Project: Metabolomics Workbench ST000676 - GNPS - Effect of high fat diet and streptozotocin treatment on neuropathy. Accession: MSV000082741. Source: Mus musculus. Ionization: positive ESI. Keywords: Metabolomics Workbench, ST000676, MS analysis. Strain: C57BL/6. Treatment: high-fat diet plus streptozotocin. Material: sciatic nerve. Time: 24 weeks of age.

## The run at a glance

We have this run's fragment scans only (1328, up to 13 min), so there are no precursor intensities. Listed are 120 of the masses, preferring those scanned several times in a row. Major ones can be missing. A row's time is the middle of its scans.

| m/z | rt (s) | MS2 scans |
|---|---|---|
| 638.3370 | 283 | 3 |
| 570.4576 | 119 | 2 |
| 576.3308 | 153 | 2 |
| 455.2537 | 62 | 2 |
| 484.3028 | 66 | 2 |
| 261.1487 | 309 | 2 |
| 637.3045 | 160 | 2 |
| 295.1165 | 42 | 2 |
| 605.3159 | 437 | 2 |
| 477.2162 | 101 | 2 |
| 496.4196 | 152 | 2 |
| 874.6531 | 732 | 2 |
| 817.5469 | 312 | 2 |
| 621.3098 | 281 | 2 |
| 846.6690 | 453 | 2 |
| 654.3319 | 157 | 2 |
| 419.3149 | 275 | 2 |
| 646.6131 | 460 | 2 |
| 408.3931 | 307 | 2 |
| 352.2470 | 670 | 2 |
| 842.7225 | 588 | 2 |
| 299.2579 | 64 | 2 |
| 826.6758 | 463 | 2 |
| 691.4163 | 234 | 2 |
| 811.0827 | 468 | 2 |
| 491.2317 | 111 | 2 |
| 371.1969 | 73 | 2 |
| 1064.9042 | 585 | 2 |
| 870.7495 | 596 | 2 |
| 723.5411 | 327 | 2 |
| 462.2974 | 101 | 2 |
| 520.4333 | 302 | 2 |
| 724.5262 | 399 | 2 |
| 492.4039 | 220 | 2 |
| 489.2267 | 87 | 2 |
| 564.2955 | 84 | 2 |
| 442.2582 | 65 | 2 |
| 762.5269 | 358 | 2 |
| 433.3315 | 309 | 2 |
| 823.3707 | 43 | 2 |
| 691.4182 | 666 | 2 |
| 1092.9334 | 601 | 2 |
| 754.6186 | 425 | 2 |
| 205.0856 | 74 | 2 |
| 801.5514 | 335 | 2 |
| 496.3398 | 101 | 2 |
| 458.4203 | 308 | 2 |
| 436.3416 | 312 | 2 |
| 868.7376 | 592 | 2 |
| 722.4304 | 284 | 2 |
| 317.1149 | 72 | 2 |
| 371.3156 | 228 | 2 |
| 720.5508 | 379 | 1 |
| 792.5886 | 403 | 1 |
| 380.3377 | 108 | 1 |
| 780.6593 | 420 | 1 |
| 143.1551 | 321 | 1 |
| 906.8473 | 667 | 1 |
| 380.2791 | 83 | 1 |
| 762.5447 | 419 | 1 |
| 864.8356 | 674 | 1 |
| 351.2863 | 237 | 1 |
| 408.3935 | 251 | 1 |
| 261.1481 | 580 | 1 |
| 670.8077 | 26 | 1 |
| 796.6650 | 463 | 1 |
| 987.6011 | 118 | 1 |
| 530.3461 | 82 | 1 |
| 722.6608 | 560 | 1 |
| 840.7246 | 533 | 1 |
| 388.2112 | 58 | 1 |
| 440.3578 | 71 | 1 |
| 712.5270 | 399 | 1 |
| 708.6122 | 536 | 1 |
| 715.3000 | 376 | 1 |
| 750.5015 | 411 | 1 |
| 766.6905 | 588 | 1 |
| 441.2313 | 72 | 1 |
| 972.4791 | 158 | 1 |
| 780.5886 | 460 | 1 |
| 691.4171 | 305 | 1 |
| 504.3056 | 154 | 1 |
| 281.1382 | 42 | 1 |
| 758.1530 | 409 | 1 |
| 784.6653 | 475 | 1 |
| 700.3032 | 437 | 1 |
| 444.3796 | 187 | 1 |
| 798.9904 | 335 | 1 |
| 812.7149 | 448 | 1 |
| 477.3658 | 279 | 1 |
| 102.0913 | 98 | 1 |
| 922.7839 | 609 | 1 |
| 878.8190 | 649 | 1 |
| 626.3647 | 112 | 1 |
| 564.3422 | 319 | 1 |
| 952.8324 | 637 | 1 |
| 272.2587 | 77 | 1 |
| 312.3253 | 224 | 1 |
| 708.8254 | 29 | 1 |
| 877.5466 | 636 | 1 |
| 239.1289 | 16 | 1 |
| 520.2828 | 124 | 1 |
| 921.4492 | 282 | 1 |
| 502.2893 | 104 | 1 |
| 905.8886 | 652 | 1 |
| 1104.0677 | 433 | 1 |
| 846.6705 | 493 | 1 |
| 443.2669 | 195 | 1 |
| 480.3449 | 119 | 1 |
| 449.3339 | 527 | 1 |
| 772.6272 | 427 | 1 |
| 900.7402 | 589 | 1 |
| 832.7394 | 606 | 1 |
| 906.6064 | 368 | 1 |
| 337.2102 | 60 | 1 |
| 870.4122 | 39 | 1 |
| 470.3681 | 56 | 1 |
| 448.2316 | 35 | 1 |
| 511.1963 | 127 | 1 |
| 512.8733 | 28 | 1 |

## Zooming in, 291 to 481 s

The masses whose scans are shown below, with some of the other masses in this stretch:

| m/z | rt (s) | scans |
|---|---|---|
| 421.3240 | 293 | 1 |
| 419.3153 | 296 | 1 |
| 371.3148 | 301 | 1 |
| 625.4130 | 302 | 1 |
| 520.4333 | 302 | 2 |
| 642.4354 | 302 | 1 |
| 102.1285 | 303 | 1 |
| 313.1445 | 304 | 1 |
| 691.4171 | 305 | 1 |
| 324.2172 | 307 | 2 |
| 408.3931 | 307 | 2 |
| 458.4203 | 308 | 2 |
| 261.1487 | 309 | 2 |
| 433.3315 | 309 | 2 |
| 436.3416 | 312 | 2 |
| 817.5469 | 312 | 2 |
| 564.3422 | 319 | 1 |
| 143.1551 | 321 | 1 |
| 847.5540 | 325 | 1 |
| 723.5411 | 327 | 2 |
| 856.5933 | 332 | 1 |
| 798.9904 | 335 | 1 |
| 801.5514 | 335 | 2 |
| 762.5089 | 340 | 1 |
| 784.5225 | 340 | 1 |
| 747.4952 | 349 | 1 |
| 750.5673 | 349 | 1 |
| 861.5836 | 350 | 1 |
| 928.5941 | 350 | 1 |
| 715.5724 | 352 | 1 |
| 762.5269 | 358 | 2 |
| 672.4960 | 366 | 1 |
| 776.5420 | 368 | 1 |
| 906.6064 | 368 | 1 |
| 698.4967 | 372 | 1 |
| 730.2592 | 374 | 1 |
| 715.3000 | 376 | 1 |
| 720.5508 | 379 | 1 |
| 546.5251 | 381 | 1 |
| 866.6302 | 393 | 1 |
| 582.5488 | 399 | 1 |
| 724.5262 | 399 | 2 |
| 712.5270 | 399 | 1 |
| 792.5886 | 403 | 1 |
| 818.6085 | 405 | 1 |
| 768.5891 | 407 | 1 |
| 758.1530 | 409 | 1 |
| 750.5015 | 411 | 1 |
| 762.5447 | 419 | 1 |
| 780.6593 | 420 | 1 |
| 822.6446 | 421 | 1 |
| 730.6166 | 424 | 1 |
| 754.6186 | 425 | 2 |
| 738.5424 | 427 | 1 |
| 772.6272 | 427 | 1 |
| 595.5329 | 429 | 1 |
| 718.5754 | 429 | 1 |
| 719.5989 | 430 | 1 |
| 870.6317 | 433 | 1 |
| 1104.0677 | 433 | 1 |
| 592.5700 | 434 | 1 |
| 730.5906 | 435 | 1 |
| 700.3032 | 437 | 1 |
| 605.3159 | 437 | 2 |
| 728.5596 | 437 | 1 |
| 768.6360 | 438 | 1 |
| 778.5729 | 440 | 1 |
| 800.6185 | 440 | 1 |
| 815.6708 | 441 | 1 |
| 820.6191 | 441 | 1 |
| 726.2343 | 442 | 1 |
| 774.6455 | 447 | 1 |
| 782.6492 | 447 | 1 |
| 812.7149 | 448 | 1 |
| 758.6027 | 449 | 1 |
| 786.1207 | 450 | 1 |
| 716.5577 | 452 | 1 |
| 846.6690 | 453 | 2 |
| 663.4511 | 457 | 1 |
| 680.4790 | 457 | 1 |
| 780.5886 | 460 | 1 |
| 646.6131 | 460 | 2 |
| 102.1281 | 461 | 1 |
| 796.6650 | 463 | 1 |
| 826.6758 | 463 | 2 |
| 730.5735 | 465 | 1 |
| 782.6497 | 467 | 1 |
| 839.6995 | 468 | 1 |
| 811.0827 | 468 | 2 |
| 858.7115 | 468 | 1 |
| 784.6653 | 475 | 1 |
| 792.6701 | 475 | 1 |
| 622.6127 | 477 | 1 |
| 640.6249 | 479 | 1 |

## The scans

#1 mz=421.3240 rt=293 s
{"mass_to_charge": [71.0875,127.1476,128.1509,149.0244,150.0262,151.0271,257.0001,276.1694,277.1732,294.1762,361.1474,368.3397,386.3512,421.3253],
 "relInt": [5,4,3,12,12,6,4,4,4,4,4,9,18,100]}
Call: By mass alone: 127.1476 C9H19+.

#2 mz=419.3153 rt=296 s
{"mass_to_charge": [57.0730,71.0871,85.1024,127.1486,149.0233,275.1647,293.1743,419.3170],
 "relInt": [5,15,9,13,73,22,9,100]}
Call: Likely Diisononyl phthalate, CC(C)CCCCCCOC(=O)c1ccccc1C(=O)OCCCCCCC(C)C or a close isomer (C26H42O4, [M+H]+). Confidence 0.76. Class: Benzene and substituted derivatives.
Peaks:
m/z 127.1486 C9H19+
m/z 149.0233 C8H5O3+
m/z 275.1647 C17H23O3+
m/z 293.1743 C17H25O4+
m/z 419.3170 precursor

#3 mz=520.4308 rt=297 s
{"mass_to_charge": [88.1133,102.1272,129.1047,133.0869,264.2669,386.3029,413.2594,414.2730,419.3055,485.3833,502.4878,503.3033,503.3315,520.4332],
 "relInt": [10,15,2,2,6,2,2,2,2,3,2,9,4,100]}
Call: By mass alone: 102.1272 C6H16N+.

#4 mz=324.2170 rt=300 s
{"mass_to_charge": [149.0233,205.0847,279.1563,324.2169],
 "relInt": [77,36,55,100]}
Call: The ion is C18H30NO4+. A better scan would help confirm this.

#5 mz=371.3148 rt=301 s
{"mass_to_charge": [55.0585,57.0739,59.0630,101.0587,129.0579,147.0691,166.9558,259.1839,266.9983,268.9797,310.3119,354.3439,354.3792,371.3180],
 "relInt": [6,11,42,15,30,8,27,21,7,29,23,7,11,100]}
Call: The ion is C22H43O4+. A better scan would help confirm this.

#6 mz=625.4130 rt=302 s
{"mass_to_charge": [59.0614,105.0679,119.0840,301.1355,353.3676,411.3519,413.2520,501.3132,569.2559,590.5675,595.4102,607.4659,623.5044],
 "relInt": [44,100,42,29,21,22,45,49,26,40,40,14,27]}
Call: Tentative composition C37H58N2O4P+. This ion alone may not settle the call.

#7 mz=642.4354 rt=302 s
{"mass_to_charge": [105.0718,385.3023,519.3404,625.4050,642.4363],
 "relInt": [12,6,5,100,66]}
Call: Tentative composition C38H60NO7+. Confidence 0.51.
Candidates for C38H56O7 [M+NH4]+, with the chance of each:
CCCCCCCCCCCCCCCC(=O)OCC(O)C1OC(c2ccc(C)cc2)OC2COC(c3ccc(C)cc3)OC21 (in silico): 0.10
other: 0.90
Peaks:
m/z 625.4050 C38H57O7+ loss of NH3
m/z 642.4363 precursor

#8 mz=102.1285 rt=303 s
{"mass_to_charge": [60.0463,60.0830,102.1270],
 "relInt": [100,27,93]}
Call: Tentative composition C6H16N+.

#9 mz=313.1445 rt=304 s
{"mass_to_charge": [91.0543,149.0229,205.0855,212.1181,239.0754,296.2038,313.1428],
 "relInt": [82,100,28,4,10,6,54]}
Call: Likely Benzyl butyl phthalate, CCCCOC(=O)c1ccccc1C(=O)OCc1ccccc1 or a close isomer (C19H20O4, [M+H]+). Confidence 0.72. Class: Benzene and substituted derivatives.
Peaks:
m/z 91.0543 C7H7+
m/z 149.0229 C8H5O3+
m/z 205.0855 C12H13O3+
m/z 313.1428 precursor

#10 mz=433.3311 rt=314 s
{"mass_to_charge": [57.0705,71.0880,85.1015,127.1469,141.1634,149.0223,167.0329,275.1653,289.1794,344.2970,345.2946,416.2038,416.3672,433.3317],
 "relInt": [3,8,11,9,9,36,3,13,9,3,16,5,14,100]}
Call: Ion C27H45O4+, likely [M+H]+ of C27H44O4; structure open. Confidence 0.92. Class: Benzene and substituted derivatives.
Peaks:
m/z 57.0705 C4H9+
m/z 85.1015 C6H13+
m/z 141.1634 C10H21+
m/z 149.0223 C8H5O3+
m/z 167.0329 C8H7O4+
m/z 275.1653 C17H23O3+
m/z 289.1794 C18H25O3+
m/z 433.3317 precursor

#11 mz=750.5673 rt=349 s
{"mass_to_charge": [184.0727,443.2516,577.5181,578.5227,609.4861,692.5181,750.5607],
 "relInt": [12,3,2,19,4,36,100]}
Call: Tentative formulas, best first: C40H81NO9P+, score 0.22.

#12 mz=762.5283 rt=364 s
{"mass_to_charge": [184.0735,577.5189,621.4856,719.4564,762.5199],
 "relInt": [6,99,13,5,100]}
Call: PS 34:1, C40H76NO10P, [M+H]+; phosphatidylserine by its class-specific fragments.
Peaks:
m/z 577.5189 C37H69O4+
m/z 621.4856 C34H70O7P+
m/z 762.5199 precursor

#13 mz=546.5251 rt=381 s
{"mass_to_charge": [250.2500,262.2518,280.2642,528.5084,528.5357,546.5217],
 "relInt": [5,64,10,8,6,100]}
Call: Tentative composition C36H68NO2+. This ion alone may not settle the call. Confidence 0.58.
Peaks:
m/z 262.2518 C18H32N+
m/z 280.2642 C18H34NO+
m/z 546.5217 precursor

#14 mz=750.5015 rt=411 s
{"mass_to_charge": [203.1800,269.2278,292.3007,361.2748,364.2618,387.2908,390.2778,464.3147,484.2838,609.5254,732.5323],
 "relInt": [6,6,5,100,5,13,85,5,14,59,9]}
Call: Tentative formulas, best first: C42H73NO8P+, score 0.09.

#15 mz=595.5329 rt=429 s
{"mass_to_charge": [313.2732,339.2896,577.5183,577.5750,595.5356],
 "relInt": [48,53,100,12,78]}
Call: [M+H]+ of C37H70O5. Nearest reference: DG 16:0_18:1; the fit is partial. Double-bond positions are not determined. Compound class: diacylglycerol.
Peaks:
m/z 313.2732 C19H37O3+
m/z 339.2896 C21H39O3+
m/z 577.5183 C37H69O4+ loss of H2O
m/z 595.5356 precursor

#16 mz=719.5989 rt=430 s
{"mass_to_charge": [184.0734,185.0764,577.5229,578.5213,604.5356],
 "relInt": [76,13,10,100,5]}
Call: Lipid SM 35:0;O2 (C40H83N2O6P, [M+H]+); chains and positions are not fixed. Confidence 1.00.
Peaks:
m/z 184.0734 C5H15NO4P+

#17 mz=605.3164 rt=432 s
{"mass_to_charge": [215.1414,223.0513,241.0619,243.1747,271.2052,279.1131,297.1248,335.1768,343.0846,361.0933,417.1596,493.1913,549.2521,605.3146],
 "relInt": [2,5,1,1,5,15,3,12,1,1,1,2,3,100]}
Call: C33H50O6P2, seen as [M+H]+. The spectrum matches Bis (2,4-di-tert-butylphenyl) pentaerythritol diphosphite, CC(C)(C)c1ccc(OP2OCC3(CO2)COP(Oc2ccc(C(C)(C)C)cc2C(C)(C)C)OC3)c(C(C)(C)C)c1 (MSI level 2).
Peaks:
m/z 215.1414 C15H19O+
m/z 223.0513 C11H12O3P+
m/z 243.1747 C17H23O+
m/z 271.2052 C19H27O+
m/z 335.1768 C19H28O3P+
m/z 605.3146 precursor

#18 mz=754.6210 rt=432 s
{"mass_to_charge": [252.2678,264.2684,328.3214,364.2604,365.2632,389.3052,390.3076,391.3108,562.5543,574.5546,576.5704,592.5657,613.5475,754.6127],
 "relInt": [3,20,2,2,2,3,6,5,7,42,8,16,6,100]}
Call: [M+H]+ of HexCer 18:1;O2/20:1, C44H83NO8 (rule-based lipid annotation). Double-bond positions are not determined.
Peaks:
m/z 252.2678 C17H34N+
m/z 264.2684 C18H34N+
m/z 328.3214 C20H42NO2+
m/z 389.3052 C25H41O3+
m/z 562.5543 C37H72NO2+
m/z 574.5546 C38H72NO2+
m/z 576.5704 C38H74NO2+
m/z 592.5657 C38H74NO3+
m/z 754.6127 precursor

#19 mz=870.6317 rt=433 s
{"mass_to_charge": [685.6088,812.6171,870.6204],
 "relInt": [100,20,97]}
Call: Tentative composition C47H94KNO8P+. This ion alone may not settle the call. Confidence 0.79.
Peaks:
m/z 685.6088 C45H81O4+

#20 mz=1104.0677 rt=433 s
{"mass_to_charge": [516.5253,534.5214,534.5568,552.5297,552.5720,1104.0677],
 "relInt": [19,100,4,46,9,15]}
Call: Tentative composition C70H139N2O6+. A better scan would help confirm this. Some main peaks are unassigned, so the spectrum may be mixed.

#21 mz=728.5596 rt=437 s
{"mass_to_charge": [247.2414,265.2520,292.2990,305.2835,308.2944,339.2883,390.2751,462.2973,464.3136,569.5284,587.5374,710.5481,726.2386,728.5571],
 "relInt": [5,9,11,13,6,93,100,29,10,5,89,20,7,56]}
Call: The ion is C41H79NO7P+. Confidence 1.00. Class: Glycerophospholipids.
Peaks:
m/z 247.2414 C18H31+
m/z 265.2520 C18H33O+
m/z 292.2990 C20H38N+
m/z 305.2835 C21H37O+
m/z 308.2944 C20H38NO+
m/z 339.2883 C21H39O3+
m/z 390.2751 C20H41NO4P+
m/z 462.2973 C23H45NO6P+
m/z 464.3136 C23H47NO6P+
m/z 569.5284 C39H69O2+
m/z 587.5374 C39H71O3+
m/z 710.5481 C41H77NO6P+ loss of H2O
m/z 728.5571 precursor

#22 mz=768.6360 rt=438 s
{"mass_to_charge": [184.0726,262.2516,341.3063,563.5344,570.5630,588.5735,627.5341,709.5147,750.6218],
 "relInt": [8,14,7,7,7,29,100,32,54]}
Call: The ion is C45H86NO8+.

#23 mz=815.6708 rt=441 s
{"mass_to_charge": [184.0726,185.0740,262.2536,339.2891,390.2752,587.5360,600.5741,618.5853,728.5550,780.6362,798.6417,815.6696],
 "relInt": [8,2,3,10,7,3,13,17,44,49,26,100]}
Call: Tentatively the lipid HexCer 40:2;O3 (C46H87NO9, [M+NH4]+). Confidence 0.57.
Peaks:
m/z 262.2536 C18H32N+
m/z 339.2891 C21H39O3+
m/z 390.2752 C24H38O4+•
m/z 587.5360 C34H71N2O5+
m/z 780.6362 C46H86NO8+ loss of H2O + NH3
m/z 798.6417 C46H88NO9+ loss of NH3
m/z 815.6696 precursor

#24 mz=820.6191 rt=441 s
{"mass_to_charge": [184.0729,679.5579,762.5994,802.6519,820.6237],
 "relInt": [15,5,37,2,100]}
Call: Tentative composition C48H87NO7P+.

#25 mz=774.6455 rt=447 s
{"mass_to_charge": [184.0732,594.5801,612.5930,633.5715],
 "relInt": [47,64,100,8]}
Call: Mass differences fit C6H10O5 to 612.5930, C6H12O6 to 594.5801.

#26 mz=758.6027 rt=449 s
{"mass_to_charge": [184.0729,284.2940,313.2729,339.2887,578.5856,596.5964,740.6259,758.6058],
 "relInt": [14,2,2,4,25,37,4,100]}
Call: Tentative formulas, best first: C43H85NO7P+, score 0.74. Top candidate: [M+H]+ of C43H84NO7P. Under C43H85NO7P+: fragments: 596.5964 C38H78NO3+, 578.5856 C38H76NO2+, 339.2887 C21H39O3+, 313.2729 C19H37O3+, 284.2940 C18H38NO+, 184.0729 C5H15NO4P+.

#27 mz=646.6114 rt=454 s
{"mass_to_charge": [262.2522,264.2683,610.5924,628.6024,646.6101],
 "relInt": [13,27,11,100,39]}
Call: The ion is C42H80NO3+. Confidence 0.99. Class: Sphingolipids.
Peaks:
m/z 262.2522 C18H32N+
m/z 264.2683 C18H34N+
m/z 610.5924 C42H76NO+ loss of 2 H2O
m/z 628.6024 C42H78NO2+ loss of H2O
m/z 646.6101 precursor

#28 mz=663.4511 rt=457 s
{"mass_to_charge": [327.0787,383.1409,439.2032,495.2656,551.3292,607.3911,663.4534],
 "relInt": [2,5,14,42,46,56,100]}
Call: C42H63O4P, seen as [M+H]+. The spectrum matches Tris(2,4-di-tert-butylphenyl)phosphate, CC(C)(C)c1ccc(OP(=O)(Oc2ccc(C(C)(C)C)cc2C(C)(C)C)Oc2ccc(C(C)(C)C)cc2C(C)(C)C)c(C(C)(C)C)c1 (MSI level 2). (Organic acids and derivatives / Organic phosphoric acids and derivatives).
Peaks:
m/z 383.1409 C22H24O4P+
m/z 439.2032 C26H32O4P+
m/z 495.2656 C30H40O4P+
m/z 551.3292 C34H48O4P+
m/z 607.3911 C38H56O4P+ loss of C4H8
m/z 663.4534 precursor

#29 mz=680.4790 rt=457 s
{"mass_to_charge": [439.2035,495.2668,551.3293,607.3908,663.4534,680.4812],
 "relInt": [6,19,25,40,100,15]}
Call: Comes out with scan 28, and the two masses fit one molecule, C42H63O4P, as [M+H]+ there and [M+NH4]+ here. Tentatively Tris(2,4-di-tert-butylphenyl)phosphate, CC(C)(C)c1ccc(OP(=O)(Oc2ccc(C(C)(C)C)cc2C(C)(C)C)Oc2ccc(C(C)(C)C)cc2C(C)(C)C)c(C(C)(C)C)c1 (C42H63O4P, [M+NH4]+). Confidence 0.61. Class: Organic phosphoric acids and derivatives.
Candidates for C42H63O4P [M+NH4]+, with the chance of each:
Tris(2,4-di-tert-butylphenyl)phosphate, CC(C)(C)c1ccc(OP(=O)(Oc2ccc(C(C)(C)C)cc2C(C)(C)C)Oc2ccc(C(C)(C)C)cc2C(C)(C)C)c(C(C)(C)C)c1: 0.61
tris(3,5-ditert-butylphenyl) phosphate, CC(C)(C)c1cc(OP(=O)(Oc2cc(C(C)(C)C)cc(C(C)(C)C)c2)Oc2cc(C(C)(C)C)cc(C(C)(C)C)c2)cc(C(C)(C)C)c1: 0.04
other: 0.35
Peaks:
m/z 439.2035 C26H32O4P+
m/z 495.2668 C30H40O4P+
m/z 551.3293 C34H48O4P+
m/z 607.3908 C38H56O4P+ loss of C4H11N
m/z 663.4534 C42H64O4P+ loss of NH3
m/z 680.4812 precursor

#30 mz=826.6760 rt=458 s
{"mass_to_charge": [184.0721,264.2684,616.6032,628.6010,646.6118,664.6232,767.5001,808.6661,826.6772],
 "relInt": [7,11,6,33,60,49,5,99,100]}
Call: Ion C48H92NO9+, likely [M+H]+ of C48H91NO9; structure open. Confidence 0.98.
Peaks:
m/z 264.2684 C18H34N+
m/z 616.6032 C41H78NO2+
m/z 628.6010 C42H78NO2+
m/z 646.6118 C42H80NO3+
m/z 664.6232 C42H82NO4+
m/z 808.6661 C48H90NO8+ loss of H2O
m/z 826.6772 precursor

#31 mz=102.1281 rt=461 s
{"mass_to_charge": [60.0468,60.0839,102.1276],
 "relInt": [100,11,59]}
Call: Tentative composition C6H16N+.

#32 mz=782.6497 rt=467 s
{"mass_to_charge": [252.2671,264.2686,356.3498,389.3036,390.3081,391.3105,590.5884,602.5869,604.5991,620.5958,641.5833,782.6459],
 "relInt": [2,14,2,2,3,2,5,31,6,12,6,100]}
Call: The fragments point to hexosylceramide: HexCer 18:1;O2/22:1, C46H87NO8, [M+H]+. Double-bond positions are not determined.
Peaks:
m/z 252.2671 C17H34N+
m/z 264.2686 C18H34N+
m/z 356.3498 C22H46NO2+
m/z 389.3036 C25H41O3+
m/z 590.5884 C39H76NO2+
m/z 602.5869 C40H76NO2+
m/z 604.5991 C40H78NO2+
m/z 620.5958 C40H78NO3+
m/z 641.5833 C43H77O3+
m/z 782.6459 precursor

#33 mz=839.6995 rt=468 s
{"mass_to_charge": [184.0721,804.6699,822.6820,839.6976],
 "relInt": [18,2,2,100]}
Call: Level 3: SM 44:3;O2 | C49H95N2O6P | [M+H]+. Sum composition; the individual chains are not resolved.
Peaks:
m/z 184.0721 C5H15NO4P+
m/z 839.6976 precursor

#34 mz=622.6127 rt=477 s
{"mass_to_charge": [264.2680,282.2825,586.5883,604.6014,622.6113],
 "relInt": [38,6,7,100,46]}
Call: The ion is C40H80NO3+. Confidence 1.00. Class: Sphingolipids.
Peaks:
m/z 264.2680 C18H34N+
m/z 586.5883 C40H76NO+ loss of 2 H2O
m/z 604.6014 C40H78NO2+ loss of H2O
m/z 622.6113 precursor

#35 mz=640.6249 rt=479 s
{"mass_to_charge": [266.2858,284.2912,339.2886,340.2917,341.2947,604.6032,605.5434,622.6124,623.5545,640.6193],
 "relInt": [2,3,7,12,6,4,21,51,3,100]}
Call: Tentatively the lipid Cer 40:0;O3 (C40H81NO4, [M+H]+). Confidence 0.65.
Peaks:
m/z 339.2886 C21H39O3+
m/z 604.6032 C40H78NO2+ loss of 2 H2O
m/z 622.6124 C40H80NO3+ loss of H2O
m/z 640.6193 precursor

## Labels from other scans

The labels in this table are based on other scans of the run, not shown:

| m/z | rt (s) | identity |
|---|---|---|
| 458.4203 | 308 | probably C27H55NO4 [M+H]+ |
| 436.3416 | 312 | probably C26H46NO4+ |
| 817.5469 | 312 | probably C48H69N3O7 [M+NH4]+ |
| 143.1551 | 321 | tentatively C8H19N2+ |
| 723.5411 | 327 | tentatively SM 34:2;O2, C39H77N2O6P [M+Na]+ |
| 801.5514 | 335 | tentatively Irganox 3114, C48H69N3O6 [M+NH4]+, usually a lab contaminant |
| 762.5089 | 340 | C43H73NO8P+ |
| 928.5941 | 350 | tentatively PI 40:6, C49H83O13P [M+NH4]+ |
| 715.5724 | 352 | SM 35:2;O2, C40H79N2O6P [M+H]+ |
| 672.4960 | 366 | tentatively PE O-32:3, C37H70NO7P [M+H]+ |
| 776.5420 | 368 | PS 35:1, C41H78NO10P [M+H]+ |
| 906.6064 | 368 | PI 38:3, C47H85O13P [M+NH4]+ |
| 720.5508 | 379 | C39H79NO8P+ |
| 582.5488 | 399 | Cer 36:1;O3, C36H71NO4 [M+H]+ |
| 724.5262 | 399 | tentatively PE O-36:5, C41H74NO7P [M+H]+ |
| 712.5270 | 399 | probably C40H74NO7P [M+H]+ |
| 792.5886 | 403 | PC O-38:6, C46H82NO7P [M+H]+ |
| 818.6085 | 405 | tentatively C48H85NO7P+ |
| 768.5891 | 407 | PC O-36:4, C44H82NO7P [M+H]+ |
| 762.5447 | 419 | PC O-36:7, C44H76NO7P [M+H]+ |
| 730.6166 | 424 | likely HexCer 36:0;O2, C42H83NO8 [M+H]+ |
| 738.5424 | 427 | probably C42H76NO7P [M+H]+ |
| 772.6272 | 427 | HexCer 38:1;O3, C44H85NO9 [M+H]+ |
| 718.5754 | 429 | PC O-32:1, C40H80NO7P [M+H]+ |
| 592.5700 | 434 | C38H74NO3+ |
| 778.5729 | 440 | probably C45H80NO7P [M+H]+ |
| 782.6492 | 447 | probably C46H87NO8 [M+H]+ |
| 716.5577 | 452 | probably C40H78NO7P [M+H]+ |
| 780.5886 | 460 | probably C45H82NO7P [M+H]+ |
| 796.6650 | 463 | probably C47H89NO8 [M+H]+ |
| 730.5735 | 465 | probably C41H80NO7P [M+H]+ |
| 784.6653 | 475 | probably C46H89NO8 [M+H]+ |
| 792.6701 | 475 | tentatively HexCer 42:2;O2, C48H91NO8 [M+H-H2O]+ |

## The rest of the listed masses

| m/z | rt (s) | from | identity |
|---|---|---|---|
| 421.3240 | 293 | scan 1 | unlabelled |
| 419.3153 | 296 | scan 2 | likely Diisononyl phthalate or an isomer, C26H42O4 [M+H]+, usually a lab contaminant |
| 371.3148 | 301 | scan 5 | probably C22H43O4+ |
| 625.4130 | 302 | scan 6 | tentatively C37H58N2O4P+ |
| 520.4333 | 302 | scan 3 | unlabelled |
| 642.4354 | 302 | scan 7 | tentatively C38H60NO7+ |
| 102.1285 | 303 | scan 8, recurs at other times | tentatively C6H16N+ (perhaps background, or a peak's tail) |
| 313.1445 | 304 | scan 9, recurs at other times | likely Benzyl butyl phthalate or an isomer, C19H20O4 [M+H]+, usually a lab contaminant (perhaps background, or a peak's tail) |
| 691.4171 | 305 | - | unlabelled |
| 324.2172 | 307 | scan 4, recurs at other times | probably C18H30NO4+ (perhaps background, or a peak's tail) |
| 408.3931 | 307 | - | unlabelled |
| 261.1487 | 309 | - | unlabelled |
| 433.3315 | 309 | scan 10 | probably C27H44O4 [M+H]+ |
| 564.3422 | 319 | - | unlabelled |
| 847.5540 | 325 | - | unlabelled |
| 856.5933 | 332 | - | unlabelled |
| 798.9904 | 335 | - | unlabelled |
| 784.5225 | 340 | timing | probably [M+H]+ of the molecule that gives 801.5514 (tentatively Irganox 3114), usually a lab contaminant |
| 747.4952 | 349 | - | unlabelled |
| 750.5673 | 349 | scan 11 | unlabelled |
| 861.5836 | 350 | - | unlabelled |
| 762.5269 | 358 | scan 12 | PS 34:1, C40H76NO10P [M+H]+ |
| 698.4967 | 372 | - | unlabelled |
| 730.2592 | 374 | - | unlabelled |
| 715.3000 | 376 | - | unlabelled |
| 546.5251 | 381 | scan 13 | tentatively C36H68NO2+ |
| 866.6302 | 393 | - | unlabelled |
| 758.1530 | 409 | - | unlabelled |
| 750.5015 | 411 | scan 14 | unlabelled |
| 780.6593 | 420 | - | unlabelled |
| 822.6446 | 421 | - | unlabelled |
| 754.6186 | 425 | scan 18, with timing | HexCer 18:1;O2/20:1, C44H83NO8 [M+H]+, though it may just be [M+H-H2O]+ of the molecule that gives 772.6272 (HexCer 38:1;O3) |
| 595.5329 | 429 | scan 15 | tentatively DG 16:0_18:1 or an isomer, C37H70O5 [M+H]+ |
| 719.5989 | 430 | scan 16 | SM 35:0;O2, C40H83N2O6P [M+H]+ |
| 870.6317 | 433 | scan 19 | tentatively C47H94KNO8P+ |
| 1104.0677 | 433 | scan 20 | tentatively C70H139N2O6+ (the spectrum may be mixed) |
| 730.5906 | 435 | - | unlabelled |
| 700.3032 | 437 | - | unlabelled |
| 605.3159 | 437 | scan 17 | putatively Bis (2,4-di-tert-butylphenyl) pentaerythritol diphosphite, C33H50O6P2 [M+H]+, usually a lab contaminant |
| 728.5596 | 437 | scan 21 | C41H79NO7P+ |
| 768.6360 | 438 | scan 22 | probably C45H86NO8+ |
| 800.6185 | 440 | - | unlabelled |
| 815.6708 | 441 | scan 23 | tentatively HexCer 40:2;O3, C46H87NO9 [M+NH4]+ |
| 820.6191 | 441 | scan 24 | tentatively C48H87NO7P+ |
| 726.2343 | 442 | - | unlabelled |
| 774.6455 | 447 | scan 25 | unlabelled |
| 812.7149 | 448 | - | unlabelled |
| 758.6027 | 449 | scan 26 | unlabelled |
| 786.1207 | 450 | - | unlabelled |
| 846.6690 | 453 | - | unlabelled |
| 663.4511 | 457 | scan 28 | putatively Tris(2,4-di-tert-butylphenyl)phosphate, C42H63O4P [M+H]+, usually a lab contaminant |
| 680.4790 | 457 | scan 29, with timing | probably [M+NH4]+ of the molecule that gives 663.4511 (putatively Tris(2,4-di-tert-butylphenyl)phosphate), usually a lab contaminant |
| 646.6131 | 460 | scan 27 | C42H80NO3+ |
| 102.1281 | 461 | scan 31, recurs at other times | tentatively C6H16N+ (perhaps background, or a peak's tail) |
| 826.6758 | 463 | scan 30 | probably C48H91NO9 [M+H]+ |
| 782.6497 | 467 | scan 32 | HexCer 18:1;O2/22:1, C46H87NO8 [M+H]+ |
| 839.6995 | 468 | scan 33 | SM 44:3;O2, C49H95N2O6P [M+H]+ |
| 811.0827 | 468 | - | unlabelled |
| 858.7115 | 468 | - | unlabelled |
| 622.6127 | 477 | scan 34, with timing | probably [M+H-H2O]+ of the molecule that gives 640.6249 (tentatively Cer 40:0;O3) |
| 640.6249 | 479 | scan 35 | tentatively Cer 40:0;O3, C40H81NO4 [M+H]+ |

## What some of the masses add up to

- At 335 s, 2 masses probably come from one molecule, tentatively Irganox 3114 (C48H69N3O6), usually a lab contaminant: 801.5514 [M+NH4]+ and 784.5225 [M+H]+.
- At 457 s, 2 masses probably come from one molecule, putatively Tris(2,4-di-tert-butylphenyl)phosphate (C42H63O4P), usually a lab contaminant: 663.4511 [M+H]+ and 680.4790 [M+NH4]+.
- At 479 s, 2 masses probably come from one molecule, tentatively Cer 40:0;O3 (C40H81NO4): 640.6249 [M+H]+ and 622.6127 [M+H-H2O]+.